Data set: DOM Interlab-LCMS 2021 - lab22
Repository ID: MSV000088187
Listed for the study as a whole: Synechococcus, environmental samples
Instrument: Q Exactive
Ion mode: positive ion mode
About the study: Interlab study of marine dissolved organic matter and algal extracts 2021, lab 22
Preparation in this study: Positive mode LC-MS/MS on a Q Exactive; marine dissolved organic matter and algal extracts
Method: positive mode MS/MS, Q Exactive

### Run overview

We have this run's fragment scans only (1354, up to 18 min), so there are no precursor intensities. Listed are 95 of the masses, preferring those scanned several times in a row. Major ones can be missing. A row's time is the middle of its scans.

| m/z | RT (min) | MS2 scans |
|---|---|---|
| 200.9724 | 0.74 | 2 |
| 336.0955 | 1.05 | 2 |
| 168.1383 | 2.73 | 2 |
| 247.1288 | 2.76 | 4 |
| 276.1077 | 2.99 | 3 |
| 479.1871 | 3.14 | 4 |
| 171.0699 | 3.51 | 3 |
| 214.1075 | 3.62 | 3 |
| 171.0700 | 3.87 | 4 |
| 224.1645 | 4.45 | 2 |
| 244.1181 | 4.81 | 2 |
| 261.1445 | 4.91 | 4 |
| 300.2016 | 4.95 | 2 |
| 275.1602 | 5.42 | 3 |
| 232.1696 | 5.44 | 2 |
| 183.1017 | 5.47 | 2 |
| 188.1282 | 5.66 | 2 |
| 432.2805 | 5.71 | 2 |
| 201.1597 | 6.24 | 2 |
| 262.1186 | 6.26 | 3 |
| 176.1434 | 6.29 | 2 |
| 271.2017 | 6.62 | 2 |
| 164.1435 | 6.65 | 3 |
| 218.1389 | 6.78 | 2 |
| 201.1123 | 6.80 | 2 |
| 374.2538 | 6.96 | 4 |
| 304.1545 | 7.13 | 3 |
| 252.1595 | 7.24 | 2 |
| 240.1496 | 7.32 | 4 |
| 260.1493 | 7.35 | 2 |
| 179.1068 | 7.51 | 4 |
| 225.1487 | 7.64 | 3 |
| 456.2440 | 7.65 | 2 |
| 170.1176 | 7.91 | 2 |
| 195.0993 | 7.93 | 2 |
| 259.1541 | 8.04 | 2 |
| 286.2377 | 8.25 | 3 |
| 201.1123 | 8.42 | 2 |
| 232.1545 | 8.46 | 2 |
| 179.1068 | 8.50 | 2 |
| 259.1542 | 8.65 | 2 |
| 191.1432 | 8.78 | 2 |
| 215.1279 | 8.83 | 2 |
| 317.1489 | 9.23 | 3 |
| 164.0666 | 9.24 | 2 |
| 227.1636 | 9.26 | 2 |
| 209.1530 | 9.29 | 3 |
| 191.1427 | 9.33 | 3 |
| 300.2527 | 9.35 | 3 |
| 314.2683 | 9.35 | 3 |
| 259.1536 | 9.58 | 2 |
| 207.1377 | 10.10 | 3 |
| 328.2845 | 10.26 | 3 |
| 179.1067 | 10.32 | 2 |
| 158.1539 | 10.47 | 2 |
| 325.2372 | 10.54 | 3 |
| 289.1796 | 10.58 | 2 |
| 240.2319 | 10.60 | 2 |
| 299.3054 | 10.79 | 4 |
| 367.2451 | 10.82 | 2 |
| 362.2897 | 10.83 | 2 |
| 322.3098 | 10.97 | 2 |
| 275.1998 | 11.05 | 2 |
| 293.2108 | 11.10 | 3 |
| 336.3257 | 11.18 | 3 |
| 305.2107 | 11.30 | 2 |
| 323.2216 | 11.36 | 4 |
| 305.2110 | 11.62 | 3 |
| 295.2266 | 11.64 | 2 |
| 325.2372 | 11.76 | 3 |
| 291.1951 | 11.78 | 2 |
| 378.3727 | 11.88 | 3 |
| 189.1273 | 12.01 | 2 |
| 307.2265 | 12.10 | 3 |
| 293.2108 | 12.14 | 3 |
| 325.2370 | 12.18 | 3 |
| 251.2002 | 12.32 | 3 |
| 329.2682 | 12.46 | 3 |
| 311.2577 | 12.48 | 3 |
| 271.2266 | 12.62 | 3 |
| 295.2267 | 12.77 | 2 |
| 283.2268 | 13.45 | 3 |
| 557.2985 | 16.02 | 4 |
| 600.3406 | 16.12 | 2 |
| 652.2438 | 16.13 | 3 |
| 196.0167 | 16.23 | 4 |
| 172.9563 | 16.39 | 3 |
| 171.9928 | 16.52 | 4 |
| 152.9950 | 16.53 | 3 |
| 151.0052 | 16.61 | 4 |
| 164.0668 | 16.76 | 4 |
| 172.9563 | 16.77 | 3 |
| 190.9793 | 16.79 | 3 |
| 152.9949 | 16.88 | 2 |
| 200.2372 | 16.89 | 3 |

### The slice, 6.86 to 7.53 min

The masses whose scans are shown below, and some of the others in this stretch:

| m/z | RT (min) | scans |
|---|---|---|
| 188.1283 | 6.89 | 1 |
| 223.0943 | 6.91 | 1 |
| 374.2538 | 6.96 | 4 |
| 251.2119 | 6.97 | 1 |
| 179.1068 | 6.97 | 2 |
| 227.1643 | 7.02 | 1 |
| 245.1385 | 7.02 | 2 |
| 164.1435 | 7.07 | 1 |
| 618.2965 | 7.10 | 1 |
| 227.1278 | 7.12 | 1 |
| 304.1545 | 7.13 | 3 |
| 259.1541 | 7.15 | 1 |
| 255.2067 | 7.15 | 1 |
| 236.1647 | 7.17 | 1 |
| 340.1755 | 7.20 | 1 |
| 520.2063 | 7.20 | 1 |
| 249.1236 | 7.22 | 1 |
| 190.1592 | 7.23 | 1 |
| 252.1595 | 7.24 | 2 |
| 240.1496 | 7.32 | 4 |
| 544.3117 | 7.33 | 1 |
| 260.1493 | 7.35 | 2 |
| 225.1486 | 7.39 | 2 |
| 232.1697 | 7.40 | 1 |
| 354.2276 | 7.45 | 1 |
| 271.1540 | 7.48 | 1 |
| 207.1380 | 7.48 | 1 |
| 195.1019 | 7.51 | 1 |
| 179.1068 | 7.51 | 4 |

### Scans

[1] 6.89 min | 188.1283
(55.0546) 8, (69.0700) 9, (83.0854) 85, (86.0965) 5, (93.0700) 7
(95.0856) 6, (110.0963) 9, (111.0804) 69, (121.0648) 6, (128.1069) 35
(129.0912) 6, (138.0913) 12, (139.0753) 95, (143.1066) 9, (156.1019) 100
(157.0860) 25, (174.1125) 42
Assigned ions: 156.1019 C8H14NO2+, 139.0753 C8H11O2+. Ion formula C9H18NO3+; adduct and structure open. Estimated probability 1.00.

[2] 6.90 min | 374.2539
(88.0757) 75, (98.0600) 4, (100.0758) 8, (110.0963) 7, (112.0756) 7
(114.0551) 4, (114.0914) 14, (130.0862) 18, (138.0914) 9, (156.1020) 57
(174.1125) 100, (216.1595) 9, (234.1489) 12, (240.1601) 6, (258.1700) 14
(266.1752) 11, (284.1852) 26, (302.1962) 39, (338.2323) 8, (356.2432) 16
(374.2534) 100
Assigned product ions: 302.1962 C15H28NO5+, 174.1125 C8H16NO3+, 156.1020 C8H14NO2+, 88.0757 C4H10NO+. Likely formula C19H35NO6 ([M+H]+, ion C19H36NO6+). Estimated probability 0.82.

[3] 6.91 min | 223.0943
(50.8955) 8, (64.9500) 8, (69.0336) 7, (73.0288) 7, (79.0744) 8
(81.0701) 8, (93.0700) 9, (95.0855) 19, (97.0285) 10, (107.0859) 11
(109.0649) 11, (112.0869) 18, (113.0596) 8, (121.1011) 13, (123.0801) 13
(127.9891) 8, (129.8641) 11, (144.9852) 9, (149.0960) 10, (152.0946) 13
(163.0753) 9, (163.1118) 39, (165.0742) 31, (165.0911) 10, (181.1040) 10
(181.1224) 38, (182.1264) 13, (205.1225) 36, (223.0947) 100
Tentative composition C10H16NaO4+. This spectrum alone may not be enough to confirm it.

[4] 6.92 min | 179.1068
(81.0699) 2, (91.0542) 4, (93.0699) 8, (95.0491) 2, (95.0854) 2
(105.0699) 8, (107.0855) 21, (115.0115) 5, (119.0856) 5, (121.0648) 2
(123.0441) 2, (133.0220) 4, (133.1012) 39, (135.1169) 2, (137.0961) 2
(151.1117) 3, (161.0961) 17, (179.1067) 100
Ion formula C11H15O2+; adduct and structure open. Estimated probability 1.00.

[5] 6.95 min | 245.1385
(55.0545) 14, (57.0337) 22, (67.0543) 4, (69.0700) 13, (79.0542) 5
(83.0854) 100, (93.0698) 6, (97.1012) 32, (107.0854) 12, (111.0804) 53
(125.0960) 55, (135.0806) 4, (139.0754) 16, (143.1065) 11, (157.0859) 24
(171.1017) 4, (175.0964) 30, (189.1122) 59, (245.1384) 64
Assigned product ions: 189.1122 C9H17O4+, 83.0854 C6H11+. Ion formula C12H21O5+; adduct and structure open. Estimated probability 0.99.

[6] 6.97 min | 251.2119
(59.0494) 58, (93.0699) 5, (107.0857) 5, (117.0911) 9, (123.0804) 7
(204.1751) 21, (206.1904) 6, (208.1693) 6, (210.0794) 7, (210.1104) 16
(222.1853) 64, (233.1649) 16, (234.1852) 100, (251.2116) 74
Assigned ions: 234.1852 C15H24NO+, 222.1853 C14H24NO+, 59.0494 C3H7O+. Ion formula C15H27N2O+; adduct and structure open. Estimated probability 0.95.

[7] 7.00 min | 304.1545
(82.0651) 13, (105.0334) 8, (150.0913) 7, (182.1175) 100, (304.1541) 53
Neutral losses: C7H6O2 (benzoic acid) to 182.1175. Characteristic ions: 105.0334 benzoyl. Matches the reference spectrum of Cocaine. Formula C17H21NO4, ion [M+H]+, structure c1ccccc1C(=O)OC1CC2CCC(C1C(=O)OC)N2C.

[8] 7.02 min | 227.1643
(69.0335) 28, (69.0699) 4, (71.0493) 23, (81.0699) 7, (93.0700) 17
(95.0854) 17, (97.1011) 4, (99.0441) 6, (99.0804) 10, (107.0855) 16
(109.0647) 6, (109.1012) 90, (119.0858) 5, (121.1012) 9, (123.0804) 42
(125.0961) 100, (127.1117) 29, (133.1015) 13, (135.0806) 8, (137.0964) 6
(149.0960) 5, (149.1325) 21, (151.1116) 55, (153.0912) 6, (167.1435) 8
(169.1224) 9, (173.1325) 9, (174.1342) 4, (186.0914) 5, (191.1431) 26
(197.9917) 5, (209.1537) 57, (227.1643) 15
Assigned ions: 125.0961 C8H13O+, 109.1012 C8H13+. Likely formula C13H22O3 ([M+H]+, ion C13H23O3+). Estimated probability 0.87.
Ranked candidates for C13H22O3 [M+H]+: 6,6-dimethyl-2,5,10-undecanetrione, CC(=O)CCCC(C)(C)C(=O)CCC(C)=O (0.19); none of these (0.81)

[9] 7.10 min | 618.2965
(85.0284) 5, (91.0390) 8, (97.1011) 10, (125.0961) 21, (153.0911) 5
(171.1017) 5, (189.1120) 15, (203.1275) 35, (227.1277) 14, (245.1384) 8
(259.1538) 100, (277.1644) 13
Assigned ions: 277.1644 C13H25O6+, 259.1538 C13H23O5+, 227.1277 C12H19O4+, 203.1275 C10H19O4+, 189.1120 C9H17O4+, 125.0961 C8H13O+. Likely formula C25H44O16 ([M+NH4]+, ion C25H48NO16+). Estimated probability 1.00.

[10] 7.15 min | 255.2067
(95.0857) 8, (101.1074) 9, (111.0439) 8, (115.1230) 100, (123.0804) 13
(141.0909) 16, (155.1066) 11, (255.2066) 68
Fragments: 141.0909 C8H13O2+, 115.1230 C6H15N2+. Ion formula C14H27N2O2+; adduct and structure open. Estimated probability 0.99.

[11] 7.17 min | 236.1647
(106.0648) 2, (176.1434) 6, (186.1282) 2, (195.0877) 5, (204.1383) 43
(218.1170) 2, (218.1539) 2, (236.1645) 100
Fragment formulas: 204.1383 C13H18NO+, 176.1434 C12H18N+. Likely formula C14H21NO2 ([M+H]+, ion C14H22NO2+). Estimated probability 0.95.

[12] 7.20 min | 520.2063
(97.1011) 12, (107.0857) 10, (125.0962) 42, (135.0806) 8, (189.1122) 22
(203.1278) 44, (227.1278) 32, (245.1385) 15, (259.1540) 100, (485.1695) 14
Likely formula C19H34O13S ([M+NH4]+, ion C19H38NO13S+). Estimated probability 0.86.
Ranked candidates for C19H34O13S [M+NH4]+: COC(=O)CCCCCCCC(=O)OCC(O)COC1OC(CS(=O)(=O)O)C(O)C(O)C1O (in silico) (0.15); COC(=O)CCCCCCCC(=O)OCC(CO)OC1OC(CS(=O)(=O)O)C(O)C(O)C1O (in silico) (0.03); none of these (0.82)

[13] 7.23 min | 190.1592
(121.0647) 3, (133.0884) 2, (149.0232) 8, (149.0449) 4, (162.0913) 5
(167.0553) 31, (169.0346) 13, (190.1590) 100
Reads as siloxane background ion. Estimated probability 0.95.

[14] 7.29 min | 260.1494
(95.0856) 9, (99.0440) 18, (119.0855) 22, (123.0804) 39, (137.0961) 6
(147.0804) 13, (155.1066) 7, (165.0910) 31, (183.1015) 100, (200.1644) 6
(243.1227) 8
Ion formula C12H22NO5+; adduct and structure open. Estimated probability 1.00.

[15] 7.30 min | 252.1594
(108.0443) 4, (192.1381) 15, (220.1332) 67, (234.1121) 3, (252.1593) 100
Candidate ion formulas, none certain: C14H22NO3+ 0.91. Top candidate: [M+H]+ of C14H21NO3. If C14H22NO3+: fragments: 220.1332 C13H18NO2+, 192.1381 C12H18NO+, 108.0443 C6H6NO+. Precursor loses CH4O to 220.1332, C2H4O2 to 192.1381.

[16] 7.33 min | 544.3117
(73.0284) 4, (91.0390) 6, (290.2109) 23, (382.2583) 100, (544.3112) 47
Fragment formulas: 382.2583 C21H36NO5+, 290.2109 C18H28NO2+, 91.0390 C3H7O3+, 73.0284 C3H5O2+. Tentative composition C27H46NO10+. Estimated probability 0.68.

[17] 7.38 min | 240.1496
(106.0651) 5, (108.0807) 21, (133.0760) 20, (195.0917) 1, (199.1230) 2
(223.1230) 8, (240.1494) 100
Fragment formulas: 223.1230 C15H15N2+, 133.0760 C8H9N2+, 108.0807 C7H10N+, 106.0651 C7H8N+. [M+H]+ of C15H17N3: Ditolylguanidine, Cc1ccccc1N=C(N)Nc1ccccc1C. Estimated probability 0.95.
Ranked candidates for C15H17N3 [M+H]+: Ditolylguanidine, Cc1ccccc1N=C(N)Nc1ccccc1C (0.95); none of these (0.05)

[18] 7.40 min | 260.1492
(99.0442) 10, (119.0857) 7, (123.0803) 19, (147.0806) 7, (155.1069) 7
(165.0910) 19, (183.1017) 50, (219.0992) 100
Peaks explained: 183.1017 C10H15O3+, 165.0910 C10H13O2+, 155.1069 C9H15O2+, 123.0803 C8H11O+, 119.0857 C9H11+, 99.0442 C5H7O2+. Likely formula C12H18O5 ([M+NH4]+, ion C12H22NO5+).

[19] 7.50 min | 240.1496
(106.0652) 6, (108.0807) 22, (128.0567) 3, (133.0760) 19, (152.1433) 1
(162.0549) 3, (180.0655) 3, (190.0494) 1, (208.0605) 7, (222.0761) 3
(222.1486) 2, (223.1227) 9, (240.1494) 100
Fragment formulas: 133.0760 C8H9N2+, 108.0807 C7H10N+. [M+H]+ of C15H17N3: Ditolylguanidine, Cc1ccccc1N=C(N)Nc1ccccc1C. Estimated probability 0.91. Class: Benzene and substituted derivatives.
Ranked candidates for C15H17N3 [M+H]+: Ditolylguanidine, Cc1ccccc1N=C(N)Nc1ccccc1C (0.91); none of these (0.09)

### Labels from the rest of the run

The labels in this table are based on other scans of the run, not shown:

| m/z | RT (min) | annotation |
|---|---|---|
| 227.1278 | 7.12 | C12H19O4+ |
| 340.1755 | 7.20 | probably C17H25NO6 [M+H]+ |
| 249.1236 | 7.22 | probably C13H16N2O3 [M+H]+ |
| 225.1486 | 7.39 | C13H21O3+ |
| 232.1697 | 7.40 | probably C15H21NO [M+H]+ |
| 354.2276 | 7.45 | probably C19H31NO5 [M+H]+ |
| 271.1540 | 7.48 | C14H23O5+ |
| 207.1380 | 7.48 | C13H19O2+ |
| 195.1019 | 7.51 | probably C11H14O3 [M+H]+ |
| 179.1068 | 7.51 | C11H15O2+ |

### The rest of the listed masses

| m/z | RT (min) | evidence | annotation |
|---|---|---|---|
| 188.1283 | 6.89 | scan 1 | C9H18NO3+ |
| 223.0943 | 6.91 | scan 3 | tentatively C10H16NaO4+ |
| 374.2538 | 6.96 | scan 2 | probably C19H35NO6 [M+H]+ |
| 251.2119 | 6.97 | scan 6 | C15H27N2O+ |
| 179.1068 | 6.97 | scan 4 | C11H15O2+ |
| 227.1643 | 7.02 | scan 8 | probably C13H22O3 [M+H]+ |
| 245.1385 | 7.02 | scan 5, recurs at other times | C12H21O5+ (perhaps background, or a peak's tail) |
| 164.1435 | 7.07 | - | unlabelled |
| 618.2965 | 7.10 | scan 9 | probably C25H44O16 [M+NH4]+ |
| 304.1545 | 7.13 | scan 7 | putatively Cocaine, C17H21NO4 [M+H]+ |
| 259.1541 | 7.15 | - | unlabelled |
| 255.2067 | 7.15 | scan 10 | C14H27N2O2+ |
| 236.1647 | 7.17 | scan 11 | probably C14H21NO2 [M+H]+ |
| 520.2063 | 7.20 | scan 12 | probably C19H34O13S [M+NH4]+ |
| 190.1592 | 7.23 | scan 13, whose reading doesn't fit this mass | unlabelled |
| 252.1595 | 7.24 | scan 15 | unlabelled |
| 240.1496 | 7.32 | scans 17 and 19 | Ditolylguanidine, C15H17N3 [M+H]+, usually a lab contaminant |
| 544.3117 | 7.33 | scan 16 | tentatively C27H46NO10+ |
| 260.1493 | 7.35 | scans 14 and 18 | probably C12H18O5 [M+NH4]+ |